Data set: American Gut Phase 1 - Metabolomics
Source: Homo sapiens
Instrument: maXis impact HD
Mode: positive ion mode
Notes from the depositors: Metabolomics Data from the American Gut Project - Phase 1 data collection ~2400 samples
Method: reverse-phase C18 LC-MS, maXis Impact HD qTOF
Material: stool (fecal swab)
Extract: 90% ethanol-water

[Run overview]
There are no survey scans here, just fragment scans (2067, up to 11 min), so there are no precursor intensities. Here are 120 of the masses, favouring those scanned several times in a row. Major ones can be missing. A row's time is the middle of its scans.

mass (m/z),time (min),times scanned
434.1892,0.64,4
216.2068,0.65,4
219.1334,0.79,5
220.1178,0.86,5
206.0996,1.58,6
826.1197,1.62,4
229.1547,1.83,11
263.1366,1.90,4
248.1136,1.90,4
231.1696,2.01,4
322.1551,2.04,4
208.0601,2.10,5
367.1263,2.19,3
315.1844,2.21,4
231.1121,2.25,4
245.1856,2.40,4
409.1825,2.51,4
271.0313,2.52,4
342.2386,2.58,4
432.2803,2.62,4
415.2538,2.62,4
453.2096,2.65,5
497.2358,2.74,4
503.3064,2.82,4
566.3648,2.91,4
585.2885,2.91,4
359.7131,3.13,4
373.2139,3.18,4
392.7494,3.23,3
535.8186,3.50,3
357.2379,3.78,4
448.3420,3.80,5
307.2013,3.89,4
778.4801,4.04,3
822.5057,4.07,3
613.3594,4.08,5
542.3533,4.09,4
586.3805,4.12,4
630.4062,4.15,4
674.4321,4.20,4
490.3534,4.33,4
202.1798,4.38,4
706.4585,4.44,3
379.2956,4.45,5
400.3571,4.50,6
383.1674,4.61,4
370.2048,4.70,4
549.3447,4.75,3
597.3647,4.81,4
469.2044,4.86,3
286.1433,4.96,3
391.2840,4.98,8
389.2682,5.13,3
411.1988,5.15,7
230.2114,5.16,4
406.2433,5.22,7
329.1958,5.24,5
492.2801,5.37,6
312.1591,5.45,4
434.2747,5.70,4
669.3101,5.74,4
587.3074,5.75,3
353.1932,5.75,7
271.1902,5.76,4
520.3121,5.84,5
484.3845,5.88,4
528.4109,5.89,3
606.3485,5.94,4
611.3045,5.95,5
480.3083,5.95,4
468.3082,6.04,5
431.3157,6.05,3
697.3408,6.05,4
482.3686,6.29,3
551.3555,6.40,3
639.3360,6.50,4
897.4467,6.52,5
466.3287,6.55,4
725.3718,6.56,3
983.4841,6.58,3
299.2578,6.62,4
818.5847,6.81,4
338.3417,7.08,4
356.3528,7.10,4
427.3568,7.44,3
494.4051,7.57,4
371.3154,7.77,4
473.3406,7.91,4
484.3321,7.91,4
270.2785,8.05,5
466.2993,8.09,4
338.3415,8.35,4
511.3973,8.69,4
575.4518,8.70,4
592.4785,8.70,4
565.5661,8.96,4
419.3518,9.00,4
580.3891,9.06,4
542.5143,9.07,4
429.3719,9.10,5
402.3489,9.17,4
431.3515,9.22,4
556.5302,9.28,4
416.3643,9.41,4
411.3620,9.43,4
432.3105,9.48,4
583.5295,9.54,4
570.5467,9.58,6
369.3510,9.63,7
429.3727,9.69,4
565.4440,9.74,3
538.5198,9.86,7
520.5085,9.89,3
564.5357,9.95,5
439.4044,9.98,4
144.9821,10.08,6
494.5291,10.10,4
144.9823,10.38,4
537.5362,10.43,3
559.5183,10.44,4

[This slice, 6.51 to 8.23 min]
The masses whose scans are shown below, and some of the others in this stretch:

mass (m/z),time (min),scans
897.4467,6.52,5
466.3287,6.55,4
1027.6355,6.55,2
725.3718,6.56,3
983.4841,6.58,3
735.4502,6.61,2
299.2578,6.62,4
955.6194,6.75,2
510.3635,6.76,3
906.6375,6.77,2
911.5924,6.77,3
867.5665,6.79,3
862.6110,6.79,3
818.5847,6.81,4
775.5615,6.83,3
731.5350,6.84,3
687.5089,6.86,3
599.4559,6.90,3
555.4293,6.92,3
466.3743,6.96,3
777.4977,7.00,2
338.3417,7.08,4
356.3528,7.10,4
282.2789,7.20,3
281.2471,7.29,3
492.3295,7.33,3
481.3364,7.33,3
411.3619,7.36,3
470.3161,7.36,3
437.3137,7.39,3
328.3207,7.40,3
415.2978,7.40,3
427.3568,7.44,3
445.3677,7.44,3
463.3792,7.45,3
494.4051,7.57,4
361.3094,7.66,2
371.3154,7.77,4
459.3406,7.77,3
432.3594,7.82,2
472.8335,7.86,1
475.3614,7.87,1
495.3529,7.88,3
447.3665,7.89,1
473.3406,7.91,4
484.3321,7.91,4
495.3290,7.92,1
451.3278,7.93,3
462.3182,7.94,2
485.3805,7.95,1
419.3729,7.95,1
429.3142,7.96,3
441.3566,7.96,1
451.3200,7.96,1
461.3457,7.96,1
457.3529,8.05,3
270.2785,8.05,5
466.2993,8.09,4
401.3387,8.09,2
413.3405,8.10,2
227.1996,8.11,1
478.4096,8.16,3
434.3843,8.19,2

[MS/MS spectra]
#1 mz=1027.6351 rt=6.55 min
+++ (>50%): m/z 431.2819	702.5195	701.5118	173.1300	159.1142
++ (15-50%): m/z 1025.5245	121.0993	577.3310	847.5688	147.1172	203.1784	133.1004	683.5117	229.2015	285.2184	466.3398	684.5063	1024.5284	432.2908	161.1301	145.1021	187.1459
Precursor loses C6H12O6 to 847.5688. Fragments with one fitting formula: 147.1172 C11H15+, 133.1004 C10H13+.

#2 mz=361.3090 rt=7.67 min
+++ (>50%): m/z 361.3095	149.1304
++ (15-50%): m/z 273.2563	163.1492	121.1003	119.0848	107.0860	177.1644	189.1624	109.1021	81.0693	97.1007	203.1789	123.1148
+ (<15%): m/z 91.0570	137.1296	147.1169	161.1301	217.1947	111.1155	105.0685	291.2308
Ion formula probably C24H41O2+.
Peak formulas, by exact mass:
  81.0693 = C6H9+
  97.1007 = C7H13+
  107.0860 = C8H11+
  119.0848 = C9H11+
  121.1003 = C9H13+
  147.1169 = C11H15+
  177.1644 = C13H21+ (loss of C11H20O2)
  189.1624 = C14H21+ (loss of C10H20O2)
  203.1789 = C15H23+ (loss of C9H18O2)
  217.1947 = C16H25+ (loss of C8H16O2)
  273.2563 = C20H33+ (loss of C4H8O2)
  291.2308 = C19H31O2+ (loss of C5H10)
  361.3095 = C24H41O2+ precursor

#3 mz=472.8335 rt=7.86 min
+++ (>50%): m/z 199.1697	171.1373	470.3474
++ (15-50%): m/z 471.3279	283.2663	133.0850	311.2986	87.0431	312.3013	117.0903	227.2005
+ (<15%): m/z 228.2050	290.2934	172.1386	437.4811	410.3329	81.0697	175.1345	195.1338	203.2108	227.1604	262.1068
Fragments with one fitting formula: 87.0431 C4H7O2+, 81.0697 C6H9+.

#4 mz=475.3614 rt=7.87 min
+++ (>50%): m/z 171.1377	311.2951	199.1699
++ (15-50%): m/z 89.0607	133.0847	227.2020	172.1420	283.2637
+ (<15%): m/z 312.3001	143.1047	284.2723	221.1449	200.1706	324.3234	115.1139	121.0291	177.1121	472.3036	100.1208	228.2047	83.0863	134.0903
Ion formula probably C26H51O7+. A better scan would help confirm this.
Candidates for C26H50O7 [M+H]+, with the chance of each:
  0.10 2-[2-[2-(2-octadecanoyloxyethoxy)ethoxy]ethoxy]acetic acid, CCCCCCCCCCCCCCCCCC(=O)OCCOCCOCCOCC(=O)O
  0.90 something else
Peak formulas, by exact mass:
  83.0863 = C6H11+
  121.0291 = C7H5O2+
  171.1377 = C10H19O2+
  199.1699 = C12H23O2+
  283.2637 = C18H35O2+ (loss of C8H16O5)
  311.2951 = C20H39O2+ (loss of C6H12O5)

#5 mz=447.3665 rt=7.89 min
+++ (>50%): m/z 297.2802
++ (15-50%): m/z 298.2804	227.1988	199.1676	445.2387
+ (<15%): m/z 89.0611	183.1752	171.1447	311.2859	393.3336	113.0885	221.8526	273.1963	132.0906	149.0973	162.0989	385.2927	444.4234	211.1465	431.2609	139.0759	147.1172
Fragments with one fitting formula: 147.1172 C11H15+, 139.0759 C8H11O2+.

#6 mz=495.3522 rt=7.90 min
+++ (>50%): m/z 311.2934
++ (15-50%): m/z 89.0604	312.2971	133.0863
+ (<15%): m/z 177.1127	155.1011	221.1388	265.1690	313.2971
Ion formula probably C24H52N2O6P+. A better scan would help confirm this.
Peak formulas, by exact mass:
  311.2934 = C20H39O2+ (loss of C4H13N2O4P)

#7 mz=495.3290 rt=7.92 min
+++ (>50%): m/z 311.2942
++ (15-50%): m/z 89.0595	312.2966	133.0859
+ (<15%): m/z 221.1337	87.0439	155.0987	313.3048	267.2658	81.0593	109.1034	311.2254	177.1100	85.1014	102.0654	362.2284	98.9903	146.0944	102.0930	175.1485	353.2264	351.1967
Fragments with one fitting formula: 133.0859 C6H13O3+, 89.0595 C4H9O2+, 87.0439 C4H7O2+. Commonly read as 133.0859 (polyethylene glycol unit), 89.0595 (polyethylene glycol unit), though other structures fit.

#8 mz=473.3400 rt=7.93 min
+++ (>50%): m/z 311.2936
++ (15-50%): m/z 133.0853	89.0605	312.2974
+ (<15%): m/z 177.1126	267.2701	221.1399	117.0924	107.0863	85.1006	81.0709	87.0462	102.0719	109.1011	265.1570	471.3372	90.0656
Tentatively Phylloquinone, CC(=CCC1=C(C)C(=O)c2ccccc2C1=O)CCCC(C)CCCC(C)CCCC(C)C or a related isomer (C31H46O2, [M+Na]+). A better scan would help confirm this.
Peak formulas, by exact mass:
  85.1006 = C6H13+
  311.2936 = C20H39O2+ (loss of C11H7Na)

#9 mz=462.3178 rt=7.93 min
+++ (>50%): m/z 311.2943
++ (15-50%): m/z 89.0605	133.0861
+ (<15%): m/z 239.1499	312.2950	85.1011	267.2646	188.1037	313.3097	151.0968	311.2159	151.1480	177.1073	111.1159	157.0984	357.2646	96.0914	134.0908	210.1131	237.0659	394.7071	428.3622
Ion formula probably C27H44NO5+. A better scan would help confirm this.
Candidates for C27H40O5 [M+NH4]+, with the chance of each:
  0.07 Nummularogenin, CC1CCC2(OC1)OC1CC3C4CCC5CC(O)C(=O)CC5(C)C4CC(=O)C3(C)C1C2C
  0.06 CC1CCC2(OC1)OC1CC3C4CCC5CC(O)CCC5(C)C4C(=O)C(=O)C3(C)C1C2C
  0.05 Kammogenin, CC1CCC2(OC1)OC1CC3C4CC=C5CC(O)C(O)CC5(C)C4CC(=O)C3(C)C1C2C
  0.03 CC1COC2(OC3CC4C5CCC6CC(O)CCC6(C)C5CC(=O)C4(C)C3C2C)C(=O)C1
  0.79 something else
Peak formulas, by exact mass:
  85.1011 = C6H13+
  151.0968 = C6H15O4+
  151.1480 = C11H19+
  239.1499 = C13H21NO3+•
  311.2943 = C20H39O2+ (loss of C7H5NO3)

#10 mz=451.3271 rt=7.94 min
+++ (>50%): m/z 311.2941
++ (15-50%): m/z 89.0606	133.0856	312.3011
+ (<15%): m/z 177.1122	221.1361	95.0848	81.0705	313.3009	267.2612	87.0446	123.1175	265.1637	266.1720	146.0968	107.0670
Ranked ion formulas (unconfirmed): C23H47O8+, score 0.44. Fragments with one fitting formula: 95.0848 C7H11+, 81.0705 C6H9+.

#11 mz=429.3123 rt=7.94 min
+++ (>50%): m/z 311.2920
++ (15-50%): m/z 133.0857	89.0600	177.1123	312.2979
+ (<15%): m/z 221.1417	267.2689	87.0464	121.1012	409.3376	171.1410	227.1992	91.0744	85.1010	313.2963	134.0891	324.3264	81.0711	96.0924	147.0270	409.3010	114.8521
Ion formula probably C26H41N2O3+. A better scan would help confirm this.

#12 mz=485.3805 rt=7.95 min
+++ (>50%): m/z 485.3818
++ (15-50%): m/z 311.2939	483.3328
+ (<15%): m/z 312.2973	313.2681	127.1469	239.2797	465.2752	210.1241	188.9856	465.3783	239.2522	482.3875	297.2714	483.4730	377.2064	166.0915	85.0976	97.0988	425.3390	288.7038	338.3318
Ion formula probably C28H53O6+. A better scan would help confirm this.

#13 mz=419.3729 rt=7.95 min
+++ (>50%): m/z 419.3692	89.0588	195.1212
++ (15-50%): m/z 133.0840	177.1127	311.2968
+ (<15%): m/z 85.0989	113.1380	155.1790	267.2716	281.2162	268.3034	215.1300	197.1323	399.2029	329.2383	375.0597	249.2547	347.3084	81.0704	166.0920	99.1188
Fragments with one fitting formula: 155.1790 C11H23+, 89.0588 C4H9O2+, 81.0704 C6H9+. Commonly read as 89.0588 (polyethylene glycol unit), though other structures fit.

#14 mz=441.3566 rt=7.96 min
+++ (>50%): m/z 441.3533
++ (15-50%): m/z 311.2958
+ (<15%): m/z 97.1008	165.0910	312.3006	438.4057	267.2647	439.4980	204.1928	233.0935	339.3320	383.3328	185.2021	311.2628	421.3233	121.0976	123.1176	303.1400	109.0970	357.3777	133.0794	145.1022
Ranked ion formulas (unconfirmed): C26H49O5+, score 0.22. Fragments with one fitting formula: 123.1176 C9H15+, 97.1008 C7H13+.

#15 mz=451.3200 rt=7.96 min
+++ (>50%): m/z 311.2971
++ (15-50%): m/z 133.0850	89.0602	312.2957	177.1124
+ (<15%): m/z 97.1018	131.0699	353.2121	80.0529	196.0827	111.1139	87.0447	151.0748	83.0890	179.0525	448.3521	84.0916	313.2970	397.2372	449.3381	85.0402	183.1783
Fragments with one fitting formula: 97.1018 C7H13+, 89.0602 C4H9O2+, 87.0447 C4H7O2+, 85.0402 C3H5N2O+. Commonly read as 89.0602 (polyethylene glycol unit), though other structures fit.

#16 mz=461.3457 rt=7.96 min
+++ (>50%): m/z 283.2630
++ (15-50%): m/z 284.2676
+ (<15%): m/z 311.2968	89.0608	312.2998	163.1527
Ion formula probably C25H49O7+. A better scan would help confirm this.
Candidates for C25H48O7 [M+H]+, with the chance of each:
  0.09 CCCCCCCCCCCCCCCC(=O)OCCOCCOCCOCC(=O)OC
  0.07 CCCCCCCCCCCCCCCC(=O)OCCOCCOCCOCCC(=O)O
  0.84 something else
Peak formulas, by exact mass:
  283.2630 = C18H35O2+ (loss of C7H14O5)

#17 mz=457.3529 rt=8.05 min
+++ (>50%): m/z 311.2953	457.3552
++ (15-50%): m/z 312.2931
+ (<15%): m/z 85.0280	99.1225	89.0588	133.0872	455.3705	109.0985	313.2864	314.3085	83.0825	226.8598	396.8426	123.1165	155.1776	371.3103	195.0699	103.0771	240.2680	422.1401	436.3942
Precursor loses C6H10O4 to 311.2953. Fragments with one fitting formula: 85.0280 C4H5O2+.

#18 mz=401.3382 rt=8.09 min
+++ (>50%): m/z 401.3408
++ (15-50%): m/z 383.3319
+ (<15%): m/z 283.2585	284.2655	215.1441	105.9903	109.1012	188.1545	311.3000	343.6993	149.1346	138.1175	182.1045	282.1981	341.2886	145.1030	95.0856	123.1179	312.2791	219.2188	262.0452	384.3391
Ion formula C27H45O2+; adduct and structure open. A better scan would help confirm this.

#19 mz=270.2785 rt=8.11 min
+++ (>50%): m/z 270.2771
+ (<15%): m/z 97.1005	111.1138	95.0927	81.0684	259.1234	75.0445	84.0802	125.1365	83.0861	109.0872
Ion formula C17H36NO+; adduct and structure open.

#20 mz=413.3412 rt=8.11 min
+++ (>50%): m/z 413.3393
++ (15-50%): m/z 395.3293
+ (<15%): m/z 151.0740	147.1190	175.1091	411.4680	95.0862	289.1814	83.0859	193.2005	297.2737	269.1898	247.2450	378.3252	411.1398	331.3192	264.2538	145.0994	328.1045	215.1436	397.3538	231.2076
Ion formula C28H45O2+; adduct and structure open.

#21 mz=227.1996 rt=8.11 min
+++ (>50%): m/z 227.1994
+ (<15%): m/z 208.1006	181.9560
Ion formula probably C14H27O2+. A better scan would help confirm this.

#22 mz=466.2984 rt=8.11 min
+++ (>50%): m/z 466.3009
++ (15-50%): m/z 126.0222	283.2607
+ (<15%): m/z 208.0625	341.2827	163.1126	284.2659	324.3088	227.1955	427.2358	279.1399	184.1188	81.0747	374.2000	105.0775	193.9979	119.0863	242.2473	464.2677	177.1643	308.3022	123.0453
Likely Taurolithocholic acid, CC(CCC(=O)NCCS(=O)(=O)O)C1CCC2C3CCC4CC(O)CCC4(C)C3CCC12C or a close isomer (C26H45NO5S, [M+H-H2O]+).

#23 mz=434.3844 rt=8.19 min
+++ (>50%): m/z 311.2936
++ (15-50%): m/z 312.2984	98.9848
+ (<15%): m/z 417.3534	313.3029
Ion formula C24H52NO5+; adduct and structure open. Much of the strong signal is not assigned to this ion.

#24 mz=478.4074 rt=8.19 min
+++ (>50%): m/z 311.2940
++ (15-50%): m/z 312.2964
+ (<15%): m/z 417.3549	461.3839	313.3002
Ion formula C26H56NO6+; adduct and structure open. Much of the strong signal is not assigned to this ion.

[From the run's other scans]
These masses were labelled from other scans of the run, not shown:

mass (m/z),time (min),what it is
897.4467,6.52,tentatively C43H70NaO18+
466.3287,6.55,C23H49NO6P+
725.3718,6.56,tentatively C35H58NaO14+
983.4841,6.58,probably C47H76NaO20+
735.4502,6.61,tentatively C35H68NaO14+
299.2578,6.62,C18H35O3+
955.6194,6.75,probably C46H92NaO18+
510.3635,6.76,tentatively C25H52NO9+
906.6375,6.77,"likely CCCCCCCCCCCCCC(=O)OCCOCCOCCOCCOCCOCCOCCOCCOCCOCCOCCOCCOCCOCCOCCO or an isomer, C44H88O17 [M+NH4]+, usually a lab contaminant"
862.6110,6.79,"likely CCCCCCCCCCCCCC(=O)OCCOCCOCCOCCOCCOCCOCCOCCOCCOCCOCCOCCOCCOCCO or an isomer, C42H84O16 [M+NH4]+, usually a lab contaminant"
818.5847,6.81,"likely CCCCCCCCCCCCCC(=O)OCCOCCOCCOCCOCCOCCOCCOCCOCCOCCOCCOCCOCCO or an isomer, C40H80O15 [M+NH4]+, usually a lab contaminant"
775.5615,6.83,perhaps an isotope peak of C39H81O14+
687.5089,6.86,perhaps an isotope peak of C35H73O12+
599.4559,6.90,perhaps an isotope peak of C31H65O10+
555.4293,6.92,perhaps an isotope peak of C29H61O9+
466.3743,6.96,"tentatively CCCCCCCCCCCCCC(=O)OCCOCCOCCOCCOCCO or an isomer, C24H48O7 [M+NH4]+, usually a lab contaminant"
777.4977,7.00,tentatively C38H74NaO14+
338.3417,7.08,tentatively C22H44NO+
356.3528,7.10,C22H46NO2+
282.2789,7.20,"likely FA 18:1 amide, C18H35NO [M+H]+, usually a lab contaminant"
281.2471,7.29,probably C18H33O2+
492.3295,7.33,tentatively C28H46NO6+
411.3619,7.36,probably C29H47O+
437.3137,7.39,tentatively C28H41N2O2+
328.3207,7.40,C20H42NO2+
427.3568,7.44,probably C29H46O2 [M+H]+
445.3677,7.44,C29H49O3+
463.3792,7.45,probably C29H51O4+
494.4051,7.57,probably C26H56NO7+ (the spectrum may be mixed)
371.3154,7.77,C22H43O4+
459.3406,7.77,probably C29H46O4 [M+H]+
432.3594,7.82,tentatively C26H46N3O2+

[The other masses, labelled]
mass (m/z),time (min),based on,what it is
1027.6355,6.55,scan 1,unassigned
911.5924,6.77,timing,"probably [M+Na]+ of the molecule that gives 906.6375 (C44H88O17), usually a lab contaminant"
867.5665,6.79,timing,"probably [M+Na]+ of the molecule that gives 862.6110 (C42H84O16), usually a lab contaminant"
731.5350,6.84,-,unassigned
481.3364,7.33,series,"probably an ethoxylated polymer, in a series with steps of C2H4O"
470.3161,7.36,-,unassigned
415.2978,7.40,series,"probably an ethoxylated polymer, in a series with steps of C2H4O"
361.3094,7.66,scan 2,tentatively C24H41O2+
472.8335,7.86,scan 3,unassigned
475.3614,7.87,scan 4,tentatively C26H51O7+
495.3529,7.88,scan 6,tentatively C24H52N2O6P+
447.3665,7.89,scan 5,unassigned
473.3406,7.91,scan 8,"tentatively Phylloquinone or an isomer, C31H46O2 [M+Na]+"
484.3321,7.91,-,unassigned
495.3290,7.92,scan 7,unassigned
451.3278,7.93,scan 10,unassigned
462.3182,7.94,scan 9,tentatively C27H44NO5+
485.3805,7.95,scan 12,tentatively C28H53O6+
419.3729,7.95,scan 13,unassigned
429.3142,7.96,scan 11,tentatively C26H41N2O3+
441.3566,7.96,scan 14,unassigned
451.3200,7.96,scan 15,unassigned
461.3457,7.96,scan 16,tentatively C25H49O7+
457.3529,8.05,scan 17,unassigned
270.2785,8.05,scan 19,probably C17H36NO+
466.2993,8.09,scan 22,"likely Taurolithocholic acid or an isomer, C26H45NO5S [M+H-H2O]+"
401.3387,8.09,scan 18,probably C27H45O2+
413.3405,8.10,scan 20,probably C28H45O2+
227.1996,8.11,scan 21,tentatively C14H27O2+
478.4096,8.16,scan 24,probably C26H56NO6+ (the spectrum may be mixed)
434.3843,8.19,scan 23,probably C24H52NO5+ (the spectrum may be mixed)

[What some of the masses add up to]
- At 6.77 min, 2 masses probably come from one molecule, likely CCCCCCCCCCCCCC(=O)OCCOCCOCCOCCOCCOCCOCCOCCOCCOCCOCCOCCOCCOCCOCCO or an isomer (C44H88O17), usually a lab contaminant: 906.6375 [M+NH4]+ and 911.5924 [M+Na]+.
- At 6.79 min, 2 masses probably come from one molecule, likely CCCCCCCCCCCCCC(=O)OCCOCCOCCOCCOCCOCCOCCOCCOCCOCCOCCOCCOCCOCCO or an isomer (C42H84O16), usually a lab contaminant: 862.6110 [M+NH4]+ and 867.5665 [M+Na]+.